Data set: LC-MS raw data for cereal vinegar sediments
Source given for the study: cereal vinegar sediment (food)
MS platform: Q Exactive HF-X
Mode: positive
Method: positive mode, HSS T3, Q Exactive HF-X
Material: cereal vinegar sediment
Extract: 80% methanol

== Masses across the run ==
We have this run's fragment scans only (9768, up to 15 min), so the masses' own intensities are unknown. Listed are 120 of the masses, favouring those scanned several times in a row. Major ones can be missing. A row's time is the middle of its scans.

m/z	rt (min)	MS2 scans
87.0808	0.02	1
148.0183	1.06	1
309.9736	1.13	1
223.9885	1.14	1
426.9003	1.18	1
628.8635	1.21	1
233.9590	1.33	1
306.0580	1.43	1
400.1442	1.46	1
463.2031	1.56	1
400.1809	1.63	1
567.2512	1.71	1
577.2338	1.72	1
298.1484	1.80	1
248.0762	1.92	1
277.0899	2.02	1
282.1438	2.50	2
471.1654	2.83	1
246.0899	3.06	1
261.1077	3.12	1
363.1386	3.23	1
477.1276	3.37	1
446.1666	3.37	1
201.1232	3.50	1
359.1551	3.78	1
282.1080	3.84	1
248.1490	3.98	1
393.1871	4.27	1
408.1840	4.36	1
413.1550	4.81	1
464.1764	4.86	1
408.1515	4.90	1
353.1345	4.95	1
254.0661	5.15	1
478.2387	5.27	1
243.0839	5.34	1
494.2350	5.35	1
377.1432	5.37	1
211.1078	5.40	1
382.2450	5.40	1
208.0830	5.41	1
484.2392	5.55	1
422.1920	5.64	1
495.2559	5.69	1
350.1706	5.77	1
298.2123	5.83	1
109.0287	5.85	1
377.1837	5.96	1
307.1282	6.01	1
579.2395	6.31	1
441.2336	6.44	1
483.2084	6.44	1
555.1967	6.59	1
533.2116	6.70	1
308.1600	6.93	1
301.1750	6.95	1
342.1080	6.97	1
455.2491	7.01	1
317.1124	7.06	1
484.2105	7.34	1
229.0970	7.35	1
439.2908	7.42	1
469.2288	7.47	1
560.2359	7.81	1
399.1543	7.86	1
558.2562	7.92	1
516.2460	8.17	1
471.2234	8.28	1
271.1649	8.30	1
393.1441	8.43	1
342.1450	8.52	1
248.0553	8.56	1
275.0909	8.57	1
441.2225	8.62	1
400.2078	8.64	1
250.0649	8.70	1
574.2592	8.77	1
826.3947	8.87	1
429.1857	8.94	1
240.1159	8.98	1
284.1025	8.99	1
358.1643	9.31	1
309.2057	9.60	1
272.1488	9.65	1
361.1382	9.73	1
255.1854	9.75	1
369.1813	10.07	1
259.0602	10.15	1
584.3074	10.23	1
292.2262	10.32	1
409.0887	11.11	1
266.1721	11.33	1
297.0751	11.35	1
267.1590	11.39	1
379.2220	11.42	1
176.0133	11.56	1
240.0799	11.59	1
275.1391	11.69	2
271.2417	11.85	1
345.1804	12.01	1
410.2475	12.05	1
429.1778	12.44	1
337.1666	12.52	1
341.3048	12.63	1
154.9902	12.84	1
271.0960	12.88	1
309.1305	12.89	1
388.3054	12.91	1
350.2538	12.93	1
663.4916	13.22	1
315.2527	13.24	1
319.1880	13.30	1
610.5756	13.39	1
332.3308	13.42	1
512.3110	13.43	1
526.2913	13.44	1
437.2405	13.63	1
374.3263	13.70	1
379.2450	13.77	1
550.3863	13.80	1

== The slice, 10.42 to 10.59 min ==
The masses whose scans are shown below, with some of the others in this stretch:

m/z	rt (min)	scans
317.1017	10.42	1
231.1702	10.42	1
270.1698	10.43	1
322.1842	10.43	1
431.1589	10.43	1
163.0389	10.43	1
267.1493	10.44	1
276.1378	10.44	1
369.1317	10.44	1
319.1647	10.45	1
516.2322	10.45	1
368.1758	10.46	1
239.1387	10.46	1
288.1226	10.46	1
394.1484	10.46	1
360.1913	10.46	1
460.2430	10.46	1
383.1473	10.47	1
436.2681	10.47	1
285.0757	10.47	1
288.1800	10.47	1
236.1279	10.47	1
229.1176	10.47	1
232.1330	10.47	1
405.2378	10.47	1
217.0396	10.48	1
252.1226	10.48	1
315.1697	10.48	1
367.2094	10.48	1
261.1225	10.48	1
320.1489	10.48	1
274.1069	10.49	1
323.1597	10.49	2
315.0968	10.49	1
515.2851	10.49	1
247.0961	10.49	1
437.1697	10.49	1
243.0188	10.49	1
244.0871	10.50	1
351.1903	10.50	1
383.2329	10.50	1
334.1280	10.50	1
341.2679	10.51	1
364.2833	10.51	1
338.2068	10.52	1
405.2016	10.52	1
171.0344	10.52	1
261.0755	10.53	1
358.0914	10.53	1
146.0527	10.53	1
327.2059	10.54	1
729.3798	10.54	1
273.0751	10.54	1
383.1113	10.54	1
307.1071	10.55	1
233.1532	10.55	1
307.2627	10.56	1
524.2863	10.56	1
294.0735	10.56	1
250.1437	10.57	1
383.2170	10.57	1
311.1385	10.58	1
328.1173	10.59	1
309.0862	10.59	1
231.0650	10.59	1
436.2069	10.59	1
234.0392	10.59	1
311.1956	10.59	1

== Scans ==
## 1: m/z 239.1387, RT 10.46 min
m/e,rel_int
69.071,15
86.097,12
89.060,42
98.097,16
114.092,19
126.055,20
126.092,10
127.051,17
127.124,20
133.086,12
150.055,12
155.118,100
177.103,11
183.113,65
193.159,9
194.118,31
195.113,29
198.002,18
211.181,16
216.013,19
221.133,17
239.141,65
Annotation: C12H19N2O3+; most likely C12H18N2O3 as [M+H]+. No structure assigned.
Fragment ions:
- 239.141 = C12H19N2O3+ (precursor)
- 195.113 = C10H15N2O2+ (C2H4O lost)
- 194.118 = C11H16NO2+ (CH3NO lost)
- 183.113 = C9H15N2O2+ (C3H4O lost)
- 177.103 = C10H13N2O+ (C2H6O2 lost)
- 155.118 = C8H15N2O+ (C4H4O2 lost)
- 150.055 = C8H8NO2+ (C4H11NO lost)
- 127.124 = C7H15N2+ (C5H4O3 lost)
- 127.051 = C5H7N2O2+ (C7H12O lost)
- 126.092 = C7H12NO+ (C5H7NO2 lost)
- 126.055 = C6H8NO2+ (C6H11NO lost)
- 114.092 = C6H12NO+ (C6H7NO2 lost)
- 98.097 = C6H12N+ (C6H7NO3 lost)
- 86.097 = C5H12N+ (C7H7NO3 lost)
- 69.071 = C5H9+ (C7H10N2O3 lost)

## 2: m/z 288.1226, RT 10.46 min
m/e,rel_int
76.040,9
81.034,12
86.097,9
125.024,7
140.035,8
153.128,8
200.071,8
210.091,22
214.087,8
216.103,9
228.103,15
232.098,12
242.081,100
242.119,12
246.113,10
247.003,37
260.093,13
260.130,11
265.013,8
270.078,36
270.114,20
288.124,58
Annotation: The ion is C16H18NO4+.
Fragment ions:
- 288.124 = C16H18NO4+ (precursor)
- 270.114 = C16H16NO3+ (H2O lost)
- 260.130 = C15H18NO3+ (CO lost)
- 260.093 = C14H14NO4+ (C2H4 lost)
- 246.113 = C14H16NO3+ (C2H2O lost)
- 242.119 = C15H16NO2+ (CH2O2 lost)
- 242.081 = C14H12NO3+ (C2H6O lost)
- 232.098 = C13H14NO3+ (C3H4O lost)
- 228.103 = C14H14NO2+ (C2H4O2 lost)
- 216.103 = C13H14NO2+ (C3H4O2 lost)
- 214.087 = C13H12NO2+ (C3H6O2 lost)
- 210.091 = C14H12NO+ (C2H6O3 lost)
- 200.071 = C12H10NO2+ (C4H8O2 lost)
- 140.035 = C6H6NO3+ (C10H12O lost)
- 125.024 = C6H5O3+ (C10H13NO lost)
- 86.097 = C5H12N+
- 81.034 = C5H5O+
- 76.040 = C2H6NO2+

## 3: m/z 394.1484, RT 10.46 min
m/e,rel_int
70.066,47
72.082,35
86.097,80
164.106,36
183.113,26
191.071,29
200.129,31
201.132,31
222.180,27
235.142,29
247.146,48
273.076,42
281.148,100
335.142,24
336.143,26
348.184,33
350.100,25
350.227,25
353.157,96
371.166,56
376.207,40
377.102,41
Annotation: Precursor loses C8H13NO5 to 191.071. Small ions: 86.097 C5H12N+, 72.082 C4H10N+, 70.066 C4H8N+. Often a marker: 86.097 (leucine or isoleucine immonium), 70.066 (proline immonium); isomers are possible. No formula scored well. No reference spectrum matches.

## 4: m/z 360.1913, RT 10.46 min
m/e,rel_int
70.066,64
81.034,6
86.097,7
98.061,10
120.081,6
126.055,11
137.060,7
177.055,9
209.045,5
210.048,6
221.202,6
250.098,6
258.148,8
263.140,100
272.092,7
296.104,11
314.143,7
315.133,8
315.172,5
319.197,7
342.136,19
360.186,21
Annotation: C19H26N3O4+; most likely C19H25N3O4 as [M+H]+. No structure assigned. Class: Polypeptides.
Fragment ions:
- 315.172 = C18H23N2O3+ (CH3NO lost)
- 272.092 = C15H14NO4+ (C4H12N2 lost)
- 263.140 = C14H19N2O3+ (C5H7NO lost)
- 177.055 = C10H9O3+ (C9H17N3O lost)
- 137.060 = C8H9O2+
- 126.055 = C6H8NO2+
- 120.081 = C8H10N+
- 98.061 = C5H8NO+
- 86.097 = C5H12N+
- 81.034 = C5H5O+
- 70.066 = C4H8N+
Possible structures for C19H25N3O4 [M+H]+ (probability):
- Pro-Pro-Phe, O=C(O)C(Cc1ccccc1)NC(=O)C1CCCN1C(=O)C1CCCN1: 46%
- not listed: 54%

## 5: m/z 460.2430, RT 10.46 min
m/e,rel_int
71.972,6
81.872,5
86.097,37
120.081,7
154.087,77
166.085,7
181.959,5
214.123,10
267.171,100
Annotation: Small ions: 154.087 C8H12NO2+, 120.081 C8H10N+, 86.097 C5H12N+. Often a marker: 86.097 (leucine or isoleucine immonium); isomers are possible. No formula scored well. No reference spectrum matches.

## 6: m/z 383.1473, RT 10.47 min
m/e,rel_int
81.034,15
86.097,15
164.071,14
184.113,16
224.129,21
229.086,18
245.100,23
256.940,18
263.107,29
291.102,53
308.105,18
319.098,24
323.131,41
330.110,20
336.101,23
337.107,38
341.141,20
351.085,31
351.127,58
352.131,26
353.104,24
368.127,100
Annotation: Reads as metal adduct ion.

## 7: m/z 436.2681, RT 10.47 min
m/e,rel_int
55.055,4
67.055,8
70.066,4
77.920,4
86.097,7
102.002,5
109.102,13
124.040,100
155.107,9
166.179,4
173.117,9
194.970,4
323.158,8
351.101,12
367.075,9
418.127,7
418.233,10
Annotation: Small ions: 124.040 C6H6NO2+, 109.102 C8H13+, 86.097 C5H12N+, 67.055 C5H7+. Formula candidates: C24H38NO6+, score 0.13. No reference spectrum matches.

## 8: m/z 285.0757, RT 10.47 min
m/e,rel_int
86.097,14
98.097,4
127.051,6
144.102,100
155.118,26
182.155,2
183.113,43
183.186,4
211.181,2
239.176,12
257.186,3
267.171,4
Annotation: Small ions: 144.102 C7H14NO2+, 127.051 C5H7N2O2+, 86.097 C5H12N+. No formula scored well. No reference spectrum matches.

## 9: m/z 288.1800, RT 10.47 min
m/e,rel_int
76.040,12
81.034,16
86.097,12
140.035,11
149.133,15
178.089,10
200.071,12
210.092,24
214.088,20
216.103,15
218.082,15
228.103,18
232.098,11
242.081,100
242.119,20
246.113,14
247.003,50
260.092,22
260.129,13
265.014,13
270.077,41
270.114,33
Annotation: Ion formula probably C14H26NO5+. This ion alone may not settle the call.

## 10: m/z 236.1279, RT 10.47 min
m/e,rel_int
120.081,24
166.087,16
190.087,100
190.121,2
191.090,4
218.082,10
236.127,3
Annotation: [M+H]+ of C13H17NO3; a weak lead is Phe-C4:0, CCCC(=O)NC(Cc1ccccc1)C(=O)O or something close to it. Class: Carboxylic acids and derivatives.
Fragment ions:
- 236.127 = C13H18NO3+ (precursor)
- 190.087 = C11H12NO2+ (C2H6O lost)
- 166.087 = C9H12NO2+ (C4H6O lost)
- 120.081 = C8H10N+ (C5H8O3 lost)

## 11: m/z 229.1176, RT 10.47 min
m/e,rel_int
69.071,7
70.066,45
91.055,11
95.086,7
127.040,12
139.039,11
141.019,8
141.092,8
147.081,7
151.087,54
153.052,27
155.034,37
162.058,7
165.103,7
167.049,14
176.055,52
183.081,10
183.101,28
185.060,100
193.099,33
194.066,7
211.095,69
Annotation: Ion formula probably C10H17N2O4+. A better scan would help confirm this.

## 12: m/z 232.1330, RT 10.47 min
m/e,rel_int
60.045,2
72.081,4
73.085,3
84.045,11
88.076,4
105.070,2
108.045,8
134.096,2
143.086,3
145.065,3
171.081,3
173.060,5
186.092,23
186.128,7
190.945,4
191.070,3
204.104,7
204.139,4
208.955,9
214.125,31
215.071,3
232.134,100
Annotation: The ion is C14H18NO2+.
Fragment ions:
- 232.134 = C14H18NO2+ (precursor)
- 204.139 = C13H18NO+ (CO lost)
- 204.104 = C12H14NO2+ (C2H4 lost)
- 186.128 = C13H16N+ (CH2O2 lost)
- 186.092 = C12H12NO+ (C2H6O lost)
- 173.060 = C11H9O2+ (C3H9N lost)
- 171.081 = C12H11O+ (C2H7NO lost)
- 145.065 = C10H9O+ (C4H9NO lost)
- 143.086 = C11H11+ (C3H7NO2 lost)
- 134.096 = C9H12N+ (C5H6O2 lost)
- 108.045 = C6H6NO+ (C8H12O lost)
- 105.070 = C8H9+ (C6H9NO2 lost)
- 88.076 = C4H10NO+ (C10H8O lost)
- 84.045 = C4H6NO+ (C10H12O lost)
- 72.081 = C4H10N+ (C10H8O2 lost)
- 60.045 = C2H6NO+ (C12H12O lost)

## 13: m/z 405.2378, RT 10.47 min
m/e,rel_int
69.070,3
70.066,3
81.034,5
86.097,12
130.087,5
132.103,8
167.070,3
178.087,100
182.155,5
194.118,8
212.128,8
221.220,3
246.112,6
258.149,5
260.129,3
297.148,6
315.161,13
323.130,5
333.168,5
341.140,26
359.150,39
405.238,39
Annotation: Small ions: 132.103 C6H14NO2+, 86.097 C5H12N+. No formula scored well. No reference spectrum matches.

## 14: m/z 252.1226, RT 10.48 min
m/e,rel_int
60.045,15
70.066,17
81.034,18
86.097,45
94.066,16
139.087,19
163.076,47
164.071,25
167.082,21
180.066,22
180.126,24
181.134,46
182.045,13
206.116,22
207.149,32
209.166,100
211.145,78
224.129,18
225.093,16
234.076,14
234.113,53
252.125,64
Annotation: The ion is C13H18NO4+. This ion alone may not settle the call.

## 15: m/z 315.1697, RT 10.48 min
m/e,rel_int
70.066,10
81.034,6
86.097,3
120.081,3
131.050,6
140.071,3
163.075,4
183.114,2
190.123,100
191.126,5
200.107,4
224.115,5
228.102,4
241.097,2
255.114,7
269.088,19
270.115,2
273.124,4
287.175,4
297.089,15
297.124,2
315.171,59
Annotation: The ion is C18H23N2O3+.
Fragment ions:
- 315.171 = C18H23N2O3+ (precursor)
- 273.124 = C15H17N2O3+ (C3H6 lost)
- 255.114 = C15H15N2O2+ (C3H8O lost)
- 190.123 = C12H16NO+ (C6H7NO2 lost)
- 131.050 = C9H7O+ (C9H16N2O2 lost)
- 81.034 = C5H5O+
- 70.066 = C4H8N+

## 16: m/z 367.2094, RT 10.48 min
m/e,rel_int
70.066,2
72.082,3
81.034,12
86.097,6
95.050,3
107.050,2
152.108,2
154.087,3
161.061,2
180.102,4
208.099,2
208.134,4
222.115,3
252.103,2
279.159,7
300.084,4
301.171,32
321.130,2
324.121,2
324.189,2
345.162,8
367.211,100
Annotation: Small ions: 107.050 C7H7O+, 95.050 C6H7O+, 86.097 C5H12N+, 81.034 C5H5O+, 70.066 C4H8N+. Often a marker: 86.097 (leucine or isoleucine immonium); isomers are possible. No formula scored well. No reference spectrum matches.

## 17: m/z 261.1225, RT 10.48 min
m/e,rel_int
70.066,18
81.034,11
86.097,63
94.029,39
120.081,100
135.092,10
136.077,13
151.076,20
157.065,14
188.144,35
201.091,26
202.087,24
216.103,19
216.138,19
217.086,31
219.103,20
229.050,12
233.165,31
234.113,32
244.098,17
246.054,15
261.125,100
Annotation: [M+H]+ of C14H16N2O3; a weak lead is cyclo(tyrosyl-prolyl), O=C1NC(Cc2ccc(O)cc2)C(=O)N2CCCC12 or something close to it. Class: Carboxylic acids and derivatives.
Fragment ions:
- 261.125 = C14H17N2O3+ (precursor)
- 244.098 = C14H14NO3+ (NH3 lost)
- 234.113 = C13H16NO3+ (HCN lost)
- 219.103 = C13H15O3+ (CH2N2 lost)
- 217.086 = C13H13O3+ (CH4N2 lost)
- 216.103 = C13H14NO2+ (CH3NO lost)
- 202.087 = C12H12NO2+ (C2H5NO lost)
- 157.065 = C11H9O+ (C3H8N2O2 lost)
- 151.076 = C9H11O2+ (C5H6N2O lost)
- 136.077 = C8H10NO+ (C6H7NO2 lost)
- 135.092 = C8H11N2+ (C6H6O3 lost)
- 120.081 = C8H10N+ (C6H7NO3 lost)
- 94.029 = C5H4NO+ (C9H13NO2 lost)
- 86.097 = C5H12N+ (C9H5NO3 lost)
- 81.034 = C5H5O+ (C9H12N2O2 lost)
- 70.066 = C4H8N+ (C10H9NO3 lost)

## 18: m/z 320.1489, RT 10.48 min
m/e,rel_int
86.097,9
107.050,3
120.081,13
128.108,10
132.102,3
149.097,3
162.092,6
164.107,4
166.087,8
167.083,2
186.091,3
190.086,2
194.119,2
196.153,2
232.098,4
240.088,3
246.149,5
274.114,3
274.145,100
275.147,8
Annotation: C17H22NO5+; most likely C17H21NO5 as [M+H]+. No structure assigned.
Fragment ions:
- 274.145 = C16H20NO3+ (CH2O2 lost)
- 246.149 = C15H20NO2+ (C2H2O3 lost)
- 166.087 = C9H12NO2+ (C8H10O3 lost)
- 162.092 = C10H12NO+ (C7H10O4 lost)
- 128.108 = C7H14NO+ (C10H8O4 lost)
- 120.081 = C8H10N+
- 86.097 = C5H12N+

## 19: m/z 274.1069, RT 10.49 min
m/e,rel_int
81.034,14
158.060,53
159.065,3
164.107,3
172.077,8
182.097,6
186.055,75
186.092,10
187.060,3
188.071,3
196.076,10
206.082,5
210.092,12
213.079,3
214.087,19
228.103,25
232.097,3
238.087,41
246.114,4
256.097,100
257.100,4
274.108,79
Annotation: The ion is C15H16NO4+.
Fragment ions:
- 274.108 = C15H16NO4+ (precursor)
- 256.097 = C15H14NO3+ (H2O lost)
- 246.114 = C14H16NO3+ (CO lost)
- 238.087 = C15H12NO2+ (2 H2O lost)
- 228.103 = C14H14NO2+ (CH2O2 lost)
- 214.087 = C13H12NO2+ (C2H4O2 lost)
- 210.092 = C14H12NO+ (CH2O2 + H2O lost)
- 206.082 = C11H12NO3+ (C4H4O lost)
- 196.076 = C13H10NO+ (C2H6O3 lost)
- 186.092 = C12H12NO+ (C3H4O3 lost)
- 186.055 = C11H8NO2+ (C4H8O2 lost)
- 182.097 = C13H12N+ (C2H4O4 lost)
- 172.077 = C11H10NO+ (C4H6O3 lost)
- 158.060 = C10H8NO+ (C5H8O3 lost)
- 81.034 = C5H5O+ (C10H11NO3 lost)

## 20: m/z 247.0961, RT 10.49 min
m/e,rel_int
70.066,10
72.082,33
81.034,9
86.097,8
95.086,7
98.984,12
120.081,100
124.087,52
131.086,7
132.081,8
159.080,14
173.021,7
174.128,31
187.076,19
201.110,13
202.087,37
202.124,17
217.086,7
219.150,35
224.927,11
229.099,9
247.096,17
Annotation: Precursor loses C2H4O2 to 187.076. Small ions: 124.087 C6H10N3+, 95.086 C7H11+, 86.097 C5H12N+, 81.034 C5H5O+, 72.082 C4H10N+, 70.066 C4H8N+. No formula scored well. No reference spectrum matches.

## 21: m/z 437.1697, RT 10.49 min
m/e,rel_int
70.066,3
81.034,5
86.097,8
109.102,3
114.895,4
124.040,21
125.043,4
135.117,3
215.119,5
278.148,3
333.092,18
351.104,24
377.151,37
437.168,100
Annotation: Precursor loses C2H4O2 to 377.151. Small ions: 124.040 C6H6NO2+, 109.102 C8H13+, 86.097 C5H12N+, 81.034 C5H5O+. Often a marker: 86.097 (leucine or isoleucine immonium); isomers are possible. Formula candidates: C24H25N2O6+, score 0.22. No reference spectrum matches.

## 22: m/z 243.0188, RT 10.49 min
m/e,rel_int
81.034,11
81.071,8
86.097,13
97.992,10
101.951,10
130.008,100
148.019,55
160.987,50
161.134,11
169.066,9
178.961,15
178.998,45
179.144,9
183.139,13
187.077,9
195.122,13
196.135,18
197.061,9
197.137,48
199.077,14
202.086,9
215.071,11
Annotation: Small ions: 81.034 C5H5O+. No formula scored well. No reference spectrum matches.

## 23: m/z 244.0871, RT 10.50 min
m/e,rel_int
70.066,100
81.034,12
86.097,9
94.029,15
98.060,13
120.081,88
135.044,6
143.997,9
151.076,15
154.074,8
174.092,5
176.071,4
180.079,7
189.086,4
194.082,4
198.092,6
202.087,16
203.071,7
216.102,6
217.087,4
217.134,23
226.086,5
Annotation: Small ions: 120.081 C8H10N+, 98.060 C5H8NO+, 94.029 C5H4NO+, 86.097 C5H12N+, 81.034 C5H5O+, 70.066 C4H8N+. Often a marker: 120.081 (phenylalanine immonium), 70.066 (proline immonium); isomers are possible. No formula scored well. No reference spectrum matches.

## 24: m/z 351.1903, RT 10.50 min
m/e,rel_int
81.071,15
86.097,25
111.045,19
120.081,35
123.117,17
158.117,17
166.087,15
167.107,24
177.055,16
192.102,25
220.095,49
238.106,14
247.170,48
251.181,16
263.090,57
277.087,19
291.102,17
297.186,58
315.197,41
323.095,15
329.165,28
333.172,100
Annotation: Small ions: 166.087 C9H12NO2+, 123.117 C9H15+, 120.081 C8H10N+, 111.045 C6H7O2+, 86.097 C5H12N+, 81.071 C6H9+. Often a marker: 120.081 (phenylalanine immonium); isomers are possible. No formula scored well. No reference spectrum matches.

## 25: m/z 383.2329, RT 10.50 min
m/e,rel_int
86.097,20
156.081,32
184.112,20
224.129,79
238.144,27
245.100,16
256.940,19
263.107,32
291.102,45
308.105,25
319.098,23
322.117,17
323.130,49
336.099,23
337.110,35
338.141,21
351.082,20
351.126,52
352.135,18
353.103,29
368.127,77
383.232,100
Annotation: Small ions: 156.081 C11H10N+, 86.097 C5H12N+. Often a marker: 86.097 (leucine or isoleucine immonium); isomers are possible. No formula scored well. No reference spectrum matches.

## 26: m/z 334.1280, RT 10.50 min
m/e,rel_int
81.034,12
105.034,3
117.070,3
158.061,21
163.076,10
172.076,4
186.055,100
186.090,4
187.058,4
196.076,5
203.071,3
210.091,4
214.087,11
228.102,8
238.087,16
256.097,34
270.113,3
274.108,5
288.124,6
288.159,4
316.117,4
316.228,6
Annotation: The ion is C17H20NO6+.
Fragment ions:
- 288.124 = C16H18NO4+ (CH2O2 lost)
- 274.108 = C15H16NO4+ (C2H4O2 lost)
- 256.097 = C15H14NO3+ (C2H6O3 lost)
- 238.087 = C15H12NO2+
- 228.102 = C14H14NO2+ (C3H6O4 lost)
- 214.087 = C13H12NO2+ (C4H8O4 lost)
- 196.076 = C13H10NO+ (C4H10O5 lost)
- 186.055 = C11H8NO2+ (C6H12O4 lost)
- 163.076 = C10H11O2+ (C7H9NO4 lost)
- 158.061 = C10H8NO+ (C7H12O5 lost)
- 81.034 = C5H5O+

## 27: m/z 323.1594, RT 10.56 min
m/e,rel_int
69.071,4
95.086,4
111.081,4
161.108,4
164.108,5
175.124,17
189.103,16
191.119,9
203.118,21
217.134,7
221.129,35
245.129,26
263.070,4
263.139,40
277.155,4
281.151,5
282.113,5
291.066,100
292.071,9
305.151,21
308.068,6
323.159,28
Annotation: Ion formula probably C16H23N2O5+. A better scan would help confirm this.
Fragment ions:
- 323.159 = C16H23N2O5+ (precursor)
- 305.151 = C16H21N2O4+ (H2O lost)
- 281.151 = C14H21N2O4+ (C2H2O lost)
- 263.139 = C14H19N2O3+ (C2H4O2 lost)
- 245.129 = C14H17N2O2+ (C2H6O3 lost)
- 221.129 = C12H17N2O2+ (C4H6O3 lost)
- 217.134 = C13H17N2O+ (C3H6O4 lost)
- 203.118 = C12H15N2O+ (C4H8O4 lost)
- 191.119 = C11H15N2O+ (C5H8O4 lost)
- 189.103 = C11H13N2O+ (C5H10O4 lost)
- 175.124 = C11H15N2+ (C5H8O5 lost)
- 164.108 = C10H14NO+ (C6H9NO4 lost)
- 161.108 = C10H13N2+ (C6H10O5 lost)
- 111.081 = C7H11O+
- 69.071 = C5H9+

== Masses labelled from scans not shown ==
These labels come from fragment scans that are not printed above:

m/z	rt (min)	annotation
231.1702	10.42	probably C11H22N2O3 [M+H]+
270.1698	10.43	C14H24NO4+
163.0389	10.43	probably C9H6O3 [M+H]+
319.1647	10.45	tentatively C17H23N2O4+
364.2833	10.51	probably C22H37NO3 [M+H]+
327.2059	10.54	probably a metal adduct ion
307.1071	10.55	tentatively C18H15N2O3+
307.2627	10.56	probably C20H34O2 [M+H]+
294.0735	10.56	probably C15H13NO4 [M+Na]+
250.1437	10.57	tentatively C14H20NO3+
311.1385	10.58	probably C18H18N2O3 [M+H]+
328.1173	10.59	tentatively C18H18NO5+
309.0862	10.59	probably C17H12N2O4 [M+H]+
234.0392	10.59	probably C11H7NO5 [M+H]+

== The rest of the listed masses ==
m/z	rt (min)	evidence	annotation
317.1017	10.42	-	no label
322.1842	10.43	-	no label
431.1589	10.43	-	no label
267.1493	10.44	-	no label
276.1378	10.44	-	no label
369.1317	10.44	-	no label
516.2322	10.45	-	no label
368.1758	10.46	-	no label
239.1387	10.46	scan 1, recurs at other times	probably C12H18N2O3 [M+H]+ (perhaps background, or a peak's tail)
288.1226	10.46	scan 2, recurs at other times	C16H18NO4+ (perhaps background, or a peak's tail)
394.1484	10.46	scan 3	no label
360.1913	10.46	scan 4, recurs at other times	probably C19H25N3O4 [M+H]+ (perhaps background, or a peak's tail)
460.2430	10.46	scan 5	no label
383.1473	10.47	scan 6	probably a metal adduct ion
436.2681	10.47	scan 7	no label
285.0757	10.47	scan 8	no label
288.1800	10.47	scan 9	tentatively C14H26NO5+
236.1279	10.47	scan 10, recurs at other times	tentatively Phe-C4:0 or an isomer, C13H17NO3 [M+H]+ (perhaps background, or a peak's tail)
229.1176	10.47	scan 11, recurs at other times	tentatively C10H17N2O4+ (perhaps background, or a peak's tail)
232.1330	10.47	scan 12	C14H18NO2+
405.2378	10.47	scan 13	no label
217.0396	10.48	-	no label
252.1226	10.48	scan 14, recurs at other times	probably C13H18NO4+ (perhaps background, or a peak's tail)
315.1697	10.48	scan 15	C18H23N2O3+
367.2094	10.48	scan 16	no label
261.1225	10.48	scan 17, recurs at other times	tentatively cyclo(tyrosyl-prolyl) or an isomer, C14H16N2O3 [M+H]+ (perhaps background, or a peak's tail)
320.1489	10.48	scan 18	probably C17H21NO5 [M+H]+
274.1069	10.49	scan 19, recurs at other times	C15H16NO4+ (perhaps background, or a peak's tail)
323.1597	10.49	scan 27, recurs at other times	tentatively C16H23N2O5+ (perhaps background, or a peak's tail)
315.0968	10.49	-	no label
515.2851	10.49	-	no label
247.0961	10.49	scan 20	no label
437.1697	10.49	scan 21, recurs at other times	no label (perhaps background, or a peak's tail)
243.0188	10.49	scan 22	no label
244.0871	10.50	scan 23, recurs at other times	no label (perhaps background, or a peak's tail)
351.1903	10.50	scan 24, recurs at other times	no label (perhaps background, or a peak's tail)
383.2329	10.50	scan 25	no label
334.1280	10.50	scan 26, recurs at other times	C17H20NO6+ (perhaps background, or a peak's tail)
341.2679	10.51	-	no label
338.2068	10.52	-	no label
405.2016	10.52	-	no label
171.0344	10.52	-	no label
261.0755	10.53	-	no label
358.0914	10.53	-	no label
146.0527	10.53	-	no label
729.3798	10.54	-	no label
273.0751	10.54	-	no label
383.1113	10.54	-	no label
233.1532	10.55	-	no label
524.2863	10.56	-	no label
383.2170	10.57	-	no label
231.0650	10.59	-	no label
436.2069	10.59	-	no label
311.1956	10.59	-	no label